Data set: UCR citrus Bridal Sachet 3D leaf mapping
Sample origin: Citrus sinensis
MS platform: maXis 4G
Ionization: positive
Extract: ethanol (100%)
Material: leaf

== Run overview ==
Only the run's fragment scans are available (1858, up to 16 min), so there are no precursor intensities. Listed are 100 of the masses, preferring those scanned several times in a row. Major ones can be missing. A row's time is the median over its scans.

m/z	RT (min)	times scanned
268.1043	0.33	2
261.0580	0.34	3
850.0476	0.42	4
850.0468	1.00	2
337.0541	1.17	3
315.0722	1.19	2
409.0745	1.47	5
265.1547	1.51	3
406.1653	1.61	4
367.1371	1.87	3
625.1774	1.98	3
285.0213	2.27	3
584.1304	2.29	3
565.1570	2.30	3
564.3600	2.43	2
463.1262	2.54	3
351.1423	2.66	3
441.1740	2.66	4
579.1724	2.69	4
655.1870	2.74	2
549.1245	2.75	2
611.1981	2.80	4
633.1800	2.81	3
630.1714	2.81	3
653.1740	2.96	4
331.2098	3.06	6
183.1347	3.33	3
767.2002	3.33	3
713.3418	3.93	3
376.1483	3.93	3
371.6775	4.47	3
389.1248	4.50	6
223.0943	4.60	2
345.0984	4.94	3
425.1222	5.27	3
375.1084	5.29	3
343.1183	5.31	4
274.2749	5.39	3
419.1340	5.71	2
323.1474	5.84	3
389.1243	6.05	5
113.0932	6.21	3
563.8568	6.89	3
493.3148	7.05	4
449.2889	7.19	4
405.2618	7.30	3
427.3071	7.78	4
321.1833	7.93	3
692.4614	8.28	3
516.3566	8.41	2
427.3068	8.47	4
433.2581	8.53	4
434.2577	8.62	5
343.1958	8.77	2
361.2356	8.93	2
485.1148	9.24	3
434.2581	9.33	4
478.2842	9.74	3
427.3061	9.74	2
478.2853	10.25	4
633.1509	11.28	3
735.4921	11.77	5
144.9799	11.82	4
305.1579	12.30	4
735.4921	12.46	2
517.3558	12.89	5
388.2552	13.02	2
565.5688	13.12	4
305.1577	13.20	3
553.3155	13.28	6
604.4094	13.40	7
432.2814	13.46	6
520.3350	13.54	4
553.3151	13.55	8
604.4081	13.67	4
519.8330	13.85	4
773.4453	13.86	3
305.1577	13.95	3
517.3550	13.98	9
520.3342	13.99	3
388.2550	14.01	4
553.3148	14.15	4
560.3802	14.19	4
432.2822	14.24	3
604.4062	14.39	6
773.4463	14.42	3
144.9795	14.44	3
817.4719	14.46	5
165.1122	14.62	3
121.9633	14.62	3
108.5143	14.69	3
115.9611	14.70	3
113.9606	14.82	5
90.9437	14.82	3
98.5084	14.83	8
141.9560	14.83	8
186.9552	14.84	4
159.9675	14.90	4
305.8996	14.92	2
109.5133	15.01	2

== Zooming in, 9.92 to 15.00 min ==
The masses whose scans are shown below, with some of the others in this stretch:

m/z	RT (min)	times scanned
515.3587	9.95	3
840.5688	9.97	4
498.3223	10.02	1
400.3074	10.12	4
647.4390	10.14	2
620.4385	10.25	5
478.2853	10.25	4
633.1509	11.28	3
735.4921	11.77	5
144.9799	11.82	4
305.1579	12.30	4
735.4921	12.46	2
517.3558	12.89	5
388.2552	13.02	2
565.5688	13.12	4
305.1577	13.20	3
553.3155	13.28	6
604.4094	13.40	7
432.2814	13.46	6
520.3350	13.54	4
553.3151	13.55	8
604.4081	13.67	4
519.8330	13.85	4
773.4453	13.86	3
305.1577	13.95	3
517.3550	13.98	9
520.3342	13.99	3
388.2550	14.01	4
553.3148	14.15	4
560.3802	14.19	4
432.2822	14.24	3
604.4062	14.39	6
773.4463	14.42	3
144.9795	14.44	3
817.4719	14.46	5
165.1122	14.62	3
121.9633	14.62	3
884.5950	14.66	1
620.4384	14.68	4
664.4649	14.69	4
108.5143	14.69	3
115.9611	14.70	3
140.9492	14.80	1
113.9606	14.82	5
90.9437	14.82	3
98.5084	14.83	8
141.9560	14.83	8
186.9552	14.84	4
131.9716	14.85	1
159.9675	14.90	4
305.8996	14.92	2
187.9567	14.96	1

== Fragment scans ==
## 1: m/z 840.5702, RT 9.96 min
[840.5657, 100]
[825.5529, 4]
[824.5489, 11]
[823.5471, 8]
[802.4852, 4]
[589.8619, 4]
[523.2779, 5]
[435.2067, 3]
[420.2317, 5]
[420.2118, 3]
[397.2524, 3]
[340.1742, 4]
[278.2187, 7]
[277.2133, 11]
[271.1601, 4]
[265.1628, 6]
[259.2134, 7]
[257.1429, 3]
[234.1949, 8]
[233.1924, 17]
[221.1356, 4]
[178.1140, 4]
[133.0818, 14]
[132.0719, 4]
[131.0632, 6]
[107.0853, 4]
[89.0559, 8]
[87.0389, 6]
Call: Tentative composition C42H82NO15+. The call may need more than this one scan.

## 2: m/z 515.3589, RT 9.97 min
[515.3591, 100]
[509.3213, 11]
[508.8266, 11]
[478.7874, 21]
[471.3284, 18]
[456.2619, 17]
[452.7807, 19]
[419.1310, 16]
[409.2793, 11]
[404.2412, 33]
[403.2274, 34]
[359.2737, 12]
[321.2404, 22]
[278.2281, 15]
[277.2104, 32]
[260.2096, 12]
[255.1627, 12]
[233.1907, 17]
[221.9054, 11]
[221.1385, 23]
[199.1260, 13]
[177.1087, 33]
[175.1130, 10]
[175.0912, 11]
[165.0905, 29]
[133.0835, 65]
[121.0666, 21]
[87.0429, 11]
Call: Tentative composition C28H51O8+. This scan alone may not settle the call. Much of the strong signal is not assigned to this ion.

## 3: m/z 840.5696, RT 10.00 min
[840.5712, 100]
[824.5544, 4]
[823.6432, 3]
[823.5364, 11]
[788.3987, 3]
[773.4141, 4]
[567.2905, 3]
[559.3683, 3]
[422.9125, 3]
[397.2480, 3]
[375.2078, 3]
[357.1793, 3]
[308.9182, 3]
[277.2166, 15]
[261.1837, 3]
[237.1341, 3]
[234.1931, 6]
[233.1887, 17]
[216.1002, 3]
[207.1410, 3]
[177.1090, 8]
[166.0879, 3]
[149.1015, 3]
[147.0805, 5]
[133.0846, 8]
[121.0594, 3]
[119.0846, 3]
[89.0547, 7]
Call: Tentative composition C42H82NO15+. The call may need more than this one scan.
Fragment ions: 840.5712 C42H82NO15+ precursor; 823.5364 C42H79O15+ loss of NH3; 559.3683 C26H55O12+; 397.2480 C29H33O+; 375.2078 C29H27+; 277.2166 C18H29O2+; 261.1837 C17H25O2+; 237.1341 C10H21O6+; 216.1002 C13H14NO2+; 147.0805 C10H11O+; 119.0846 C9H11+
Structure candidates for C42H78O15 [M+NH4]+, most likely first: Triton X-100.14, CC(C)(C)CC(C)(C)c1ccc(OCCOCCOCCOCCOCCOCCOCCOCCOCCOCCOCCOCCOCCOCCO)cc1, p=0.22; CCCCCCCCc1ccc(OCCOCCOCCOCCOCCOCCOCCOCCOCCOCCOCCOCCOCCOCCO)cc1, p=0.13; not listed, p=0.65

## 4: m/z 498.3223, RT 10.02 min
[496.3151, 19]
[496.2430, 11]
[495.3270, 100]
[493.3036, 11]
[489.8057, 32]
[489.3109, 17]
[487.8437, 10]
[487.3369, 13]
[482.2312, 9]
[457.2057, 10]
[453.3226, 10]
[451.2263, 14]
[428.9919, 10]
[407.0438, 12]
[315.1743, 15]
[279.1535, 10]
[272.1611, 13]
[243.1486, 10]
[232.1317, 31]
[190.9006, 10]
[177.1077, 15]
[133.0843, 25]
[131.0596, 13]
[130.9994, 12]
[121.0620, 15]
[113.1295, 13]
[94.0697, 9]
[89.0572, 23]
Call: Tentative composition C23H48NO10+. The call may need more than this one scan. Much of the strong signal is not assigned to this ion.

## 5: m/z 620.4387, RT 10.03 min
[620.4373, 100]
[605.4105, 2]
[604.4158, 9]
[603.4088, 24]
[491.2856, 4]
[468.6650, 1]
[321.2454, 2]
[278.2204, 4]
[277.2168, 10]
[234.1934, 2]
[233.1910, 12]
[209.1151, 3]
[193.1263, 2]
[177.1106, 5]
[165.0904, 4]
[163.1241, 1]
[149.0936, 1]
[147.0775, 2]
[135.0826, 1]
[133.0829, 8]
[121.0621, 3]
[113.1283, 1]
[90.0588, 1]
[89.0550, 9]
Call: Tentatively Igepal CA, CC(C)(C)CC(C)(C)c1ccc(OCCOCCOCCOCCOCCOCCOCCOCCOCCO)cc1 (C32H58O10, [M+NH4]+). Class: Benzene and substituted derivatives.
Fragment ions: 620.4373 C32H62NO10+ precursor; 603.4088 C32H59O10+ loss of NH3; 491.2856 C24H43O10+; 277.2168 C18H29O2+; 209.1151 C12H17O3+; 177.1106 C8H17O4+; 165.0904 C10H13O2+
Structure candidates for C32H58O10 [M+NH4]+, most likely first: Igepal CA, CC(C)(C)CC(C)(C)c1ccc(OCCOCCOCCOCCOCCOCCOCCOCCOCCO)cc1, p=0.58; CCCCCCCCc1ccc(OCCOCCOCCOCCOCCOCCOCCOCCOCCO)cc1, p=0.13; not listed, p=0.29

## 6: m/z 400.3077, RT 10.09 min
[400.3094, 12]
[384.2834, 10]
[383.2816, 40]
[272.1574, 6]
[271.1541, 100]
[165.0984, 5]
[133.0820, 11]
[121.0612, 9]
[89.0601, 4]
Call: Ion formula C22H42NO5+; adduct and structure open. This scan alone may not settle the call.
Fragment ions: 271.1541 C14H23O5+

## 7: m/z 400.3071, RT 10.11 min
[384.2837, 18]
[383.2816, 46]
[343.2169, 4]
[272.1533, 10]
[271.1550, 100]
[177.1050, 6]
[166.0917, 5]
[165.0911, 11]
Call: Ion formula C22H42NO5+; adduct and structure open. This scan alone may not settle the call.
Fragment ions: 271.1550 C14H23O5+; 165.0911 C10H13O2+

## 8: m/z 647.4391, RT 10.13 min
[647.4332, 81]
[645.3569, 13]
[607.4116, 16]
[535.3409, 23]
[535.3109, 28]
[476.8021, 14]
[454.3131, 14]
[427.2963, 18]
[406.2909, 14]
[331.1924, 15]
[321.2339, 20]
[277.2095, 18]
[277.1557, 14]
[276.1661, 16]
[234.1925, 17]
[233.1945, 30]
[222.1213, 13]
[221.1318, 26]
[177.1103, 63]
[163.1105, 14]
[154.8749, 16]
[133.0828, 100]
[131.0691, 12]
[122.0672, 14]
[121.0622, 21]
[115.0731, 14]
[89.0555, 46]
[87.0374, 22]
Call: Tentative composition C34H63O11+. This scan alone may not settle the call. Much of the strong signal is not assigned to this ion.

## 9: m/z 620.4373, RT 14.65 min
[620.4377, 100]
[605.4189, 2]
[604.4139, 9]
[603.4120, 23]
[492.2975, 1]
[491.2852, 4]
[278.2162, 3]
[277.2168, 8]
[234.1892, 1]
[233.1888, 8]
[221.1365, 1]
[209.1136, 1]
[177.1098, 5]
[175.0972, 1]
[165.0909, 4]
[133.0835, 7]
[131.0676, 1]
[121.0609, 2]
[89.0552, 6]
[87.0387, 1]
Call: Tentatively Igepal CA, CC(C)(C)CC(C)(C)c1ccc(OCCOCCOCCOCCOCCOCCOCCOCCOCCO)cc1 (C32H58O10, [M+NH4]+). Class: Benzene and substituted derivatives.
Fragment ions: 620.4377 C32H62NO10+ precursor; 603.4120 C32H59O10+ loss of NH3; 491.2852 C24H43O10+; 277.2168 C18H29O2+; 221.1365 C10H21O5+; 177.1098 C8H17O4+; 175.0972 C8H15O4+; 165.0909 C10H13O2+
Structure candidates for C32H58O10 [M+NH4]+, most likely first: Igepal CA, CC(C)(C)CC(C)(C)c1ccc(OCCOCCOCCOCCOCCOCCOCCOCCOCCO)cc1, p=0.59; CCCCCCCCc1ccc(OCCOCCOCCOCCOCCOCCOCCOCCOCCO)cc1, p=0.13; not listed, p=0.28

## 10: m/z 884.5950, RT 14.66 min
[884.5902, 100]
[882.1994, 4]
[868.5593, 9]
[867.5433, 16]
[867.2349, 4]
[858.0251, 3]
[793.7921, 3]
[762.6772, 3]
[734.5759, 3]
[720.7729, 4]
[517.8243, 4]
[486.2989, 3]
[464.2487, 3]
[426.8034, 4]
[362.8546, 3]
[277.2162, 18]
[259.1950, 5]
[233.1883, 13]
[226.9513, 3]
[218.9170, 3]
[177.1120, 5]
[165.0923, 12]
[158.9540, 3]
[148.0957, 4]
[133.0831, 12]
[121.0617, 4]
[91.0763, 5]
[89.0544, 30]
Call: Fragments with one fitting formula: 148.0957 C6H14NO3+, 91.0763 C4H11O2+. Formula: undetermined. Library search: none.

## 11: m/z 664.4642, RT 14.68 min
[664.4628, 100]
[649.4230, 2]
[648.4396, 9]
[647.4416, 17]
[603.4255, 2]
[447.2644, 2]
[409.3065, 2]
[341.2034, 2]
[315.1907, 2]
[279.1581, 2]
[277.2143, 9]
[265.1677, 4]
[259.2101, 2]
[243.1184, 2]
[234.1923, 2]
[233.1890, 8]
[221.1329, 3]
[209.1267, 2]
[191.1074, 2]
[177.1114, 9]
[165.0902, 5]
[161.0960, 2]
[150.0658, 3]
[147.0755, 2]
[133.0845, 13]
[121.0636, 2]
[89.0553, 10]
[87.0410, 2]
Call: Ion formula C34H66NO11+; adduct and structure open. This scan alone may not settle the call.
Fragment ions: 664.4628 C34H66NO11+ precursor; 279.1581 C16H23O4+; 277.2143 C18H29O2+; 221.1329 C17H17+; 191.1074 C12H15O2+; 177.1114 C8H17O4+; 165.0902 C10H13O2+; 161.0960 C11H13O+; 121.0636 C8H9O+

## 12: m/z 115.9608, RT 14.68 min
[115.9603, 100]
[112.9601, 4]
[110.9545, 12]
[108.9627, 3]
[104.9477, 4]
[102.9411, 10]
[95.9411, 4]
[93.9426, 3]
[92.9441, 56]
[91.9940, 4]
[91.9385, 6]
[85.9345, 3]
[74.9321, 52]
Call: Reads as inorganic or metal-containing ion.

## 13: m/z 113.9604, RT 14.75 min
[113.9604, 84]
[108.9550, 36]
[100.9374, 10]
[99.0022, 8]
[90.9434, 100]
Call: Reads as inorganic or metal-containing ion.

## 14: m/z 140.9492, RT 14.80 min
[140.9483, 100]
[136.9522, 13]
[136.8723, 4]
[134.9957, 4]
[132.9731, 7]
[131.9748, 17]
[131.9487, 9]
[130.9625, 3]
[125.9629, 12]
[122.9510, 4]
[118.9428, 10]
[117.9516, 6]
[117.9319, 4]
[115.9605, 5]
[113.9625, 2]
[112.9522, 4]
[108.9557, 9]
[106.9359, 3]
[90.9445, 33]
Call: Reads as inorganic or metal-containing ion. This scan alone may not settle the call.

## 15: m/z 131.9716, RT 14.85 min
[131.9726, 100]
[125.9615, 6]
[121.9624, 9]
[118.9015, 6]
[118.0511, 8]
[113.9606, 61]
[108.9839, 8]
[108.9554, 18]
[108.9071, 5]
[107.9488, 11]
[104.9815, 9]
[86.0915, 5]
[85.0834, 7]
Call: Reads as inorganic or metal-containing ion. This scan alone may not settle the call.

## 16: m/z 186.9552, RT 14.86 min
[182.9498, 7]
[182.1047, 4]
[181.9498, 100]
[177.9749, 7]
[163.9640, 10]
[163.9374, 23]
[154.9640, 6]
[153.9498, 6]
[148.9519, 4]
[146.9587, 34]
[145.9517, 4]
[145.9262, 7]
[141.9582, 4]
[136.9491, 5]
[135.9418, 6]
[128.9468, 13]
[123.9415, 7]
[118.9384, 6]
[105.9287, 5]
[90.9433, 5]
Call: Reads as inorganic or metal-containing ion.

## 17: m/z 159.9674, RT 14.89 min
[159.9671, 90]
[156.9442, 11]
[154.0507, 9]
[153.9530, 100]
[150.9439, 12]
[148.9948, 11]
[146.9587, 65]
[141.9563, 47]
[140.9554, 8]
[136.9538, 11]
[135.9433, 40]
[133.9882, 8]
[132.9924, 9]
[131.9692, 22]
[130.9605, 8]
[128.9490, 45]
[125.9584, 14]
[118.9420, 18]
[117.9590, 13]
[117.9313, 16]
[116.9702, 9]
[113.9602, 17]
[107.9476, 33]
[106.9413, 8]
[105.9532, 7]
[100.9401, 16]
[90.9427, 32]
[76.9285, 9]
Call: Reads as inorganic or metal-containing ion.

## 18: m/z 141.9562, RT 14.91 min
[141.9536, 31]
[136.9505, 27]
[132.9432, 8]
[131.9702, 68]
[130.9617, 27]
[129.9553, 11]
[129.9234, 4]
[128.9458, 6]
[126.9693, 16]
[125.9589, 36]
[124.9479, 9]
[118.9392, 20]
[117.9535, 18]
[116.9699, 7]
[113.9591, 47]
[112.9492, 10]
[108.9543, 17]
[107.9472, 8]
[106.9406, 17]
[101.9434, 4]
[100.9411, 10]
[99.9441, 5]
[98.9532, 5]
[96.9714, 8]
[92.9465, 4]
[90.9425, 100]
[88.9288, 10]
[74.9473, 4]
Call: Reads as inorganic or metal-containing ion.

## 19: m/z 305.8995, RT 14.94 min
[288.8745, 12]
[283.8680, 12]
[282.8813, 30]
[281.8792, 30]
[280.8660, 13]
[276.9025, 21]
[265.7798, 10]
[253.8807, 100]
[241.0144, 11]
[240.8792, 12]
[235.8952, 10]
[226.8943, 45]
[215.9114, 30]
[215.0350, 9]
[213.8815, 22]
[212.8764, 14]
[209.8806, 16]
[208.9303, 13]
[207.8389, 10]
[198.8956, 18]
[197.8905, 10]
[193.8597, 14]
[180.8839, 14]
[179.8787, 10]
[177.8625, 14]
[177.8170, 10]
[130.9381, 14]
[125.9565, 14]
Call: Reads as inorganic or metal-containing ion. This scan alone may not settle the call.

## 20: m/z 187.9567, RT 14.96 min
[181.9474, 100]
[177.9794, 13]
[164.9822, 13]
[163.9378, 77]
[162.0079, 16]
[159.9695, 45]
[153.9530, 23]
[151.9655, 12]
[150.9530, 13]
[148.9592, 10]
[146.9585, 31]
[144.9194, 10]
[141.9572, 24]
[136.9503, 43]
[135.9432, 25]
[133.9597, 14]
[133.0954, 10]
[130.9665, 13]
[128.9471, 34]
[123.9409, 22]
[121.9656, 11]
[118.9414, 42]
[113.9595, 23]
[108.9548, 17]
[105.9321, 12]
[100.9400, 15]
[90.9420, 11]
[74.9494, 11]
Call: Mass differences fit CH2O2 + H2O to 123.9409. Formula: undetermined. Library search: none.

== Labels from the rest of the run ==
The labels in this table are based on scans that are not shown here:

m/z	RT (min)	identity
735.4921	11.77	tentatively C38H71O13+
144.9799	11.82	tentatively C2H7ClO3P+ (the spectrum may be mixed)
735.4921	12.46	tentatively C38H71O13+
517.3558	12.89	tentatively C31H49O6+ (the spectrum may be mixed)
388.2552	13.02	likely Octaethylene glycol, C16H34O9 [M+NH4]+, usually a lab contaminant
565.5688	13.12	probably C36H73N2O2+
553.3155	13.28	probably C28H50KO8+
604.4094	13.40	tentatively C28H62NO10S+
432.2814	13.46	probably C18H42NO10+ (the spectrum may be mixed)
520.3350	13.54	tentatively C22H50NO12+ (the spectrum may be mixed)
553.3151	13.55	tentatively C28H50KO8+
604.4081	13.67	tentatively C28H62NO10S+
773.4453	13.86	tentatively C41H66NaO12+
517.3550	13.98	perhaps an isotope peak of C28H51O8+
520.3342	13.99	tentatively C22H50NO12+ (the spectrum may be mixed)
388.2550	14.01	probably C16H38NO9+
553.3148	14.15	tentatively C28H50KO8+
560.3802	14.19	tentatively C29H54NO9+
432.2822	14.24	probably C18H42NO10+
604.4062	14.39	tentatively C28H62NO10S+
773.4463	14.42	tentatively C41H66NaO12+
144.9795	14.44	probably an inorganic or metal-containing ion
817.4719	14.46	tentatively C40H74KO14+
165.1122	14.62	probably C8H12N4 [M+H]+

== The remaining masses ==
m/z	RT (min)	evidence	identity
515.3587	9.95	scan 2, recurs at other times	tentatively C28H51O8+ (the spectrum may be mixed) (perhaps background, or a peak's tail)
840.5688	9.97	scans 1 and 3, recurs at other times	tentatively C42H82NO15+ (perhaps background, or a peak's tail)
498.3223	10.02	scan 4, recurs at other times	tentatively C23H48NO10+ (the spectrum may be mixed) (perhaps background, or a peak's tail)
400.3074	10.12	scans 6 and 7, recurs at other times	probably C22H42NO5+ (perhaps background, or a peak's tail)
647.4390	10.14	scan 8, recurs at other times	tentatively C34H63O11+ (the spectrum may be mixed) (perhaps background, or a peak's tail)
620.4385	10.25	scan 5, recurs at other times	tentatively Igepal CA, C32H58O10 [M+NH4]+, usually a lab contaminant (perhaps background, or a peak's tail)
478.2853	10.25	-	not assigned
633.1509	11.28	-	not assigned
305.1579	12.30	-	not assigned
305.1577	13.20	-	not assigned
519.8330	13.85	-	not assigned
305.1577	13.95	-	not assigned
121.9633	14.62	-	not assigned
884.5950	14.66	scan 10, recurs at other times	not assigned (perhaps background, or a peak's tail)
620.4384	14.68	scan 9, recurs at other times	tentatively Igepal CA, C32H58O10 [M+NH4]+, usually a lab contaminant (perhaps background, or a peak's tail)
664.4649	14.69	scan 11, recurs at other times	probably C34H66NO11+ (perhaps background, or a peak's tail)
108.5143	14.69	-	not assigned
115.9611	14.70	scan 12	probably an inorganic or metal-containing ion
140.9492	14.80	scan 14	probably an inorganic or metal-containing ion
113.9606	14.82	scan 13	probably an inorganic or metal-containing ion
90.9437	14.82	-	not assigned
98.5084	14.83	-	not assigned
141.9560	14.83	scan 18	probably an inorganic or metal-containing ion
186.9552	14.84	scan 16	probably an inorganic or metal-containing ion
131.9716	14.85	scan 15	probably an inorganic or metal-containing ion
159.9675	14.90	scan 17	probably an inorganic or metal-containing ion
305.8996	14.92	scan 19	probably an inorganic or metal-containing ion
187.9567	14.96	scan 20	not assigned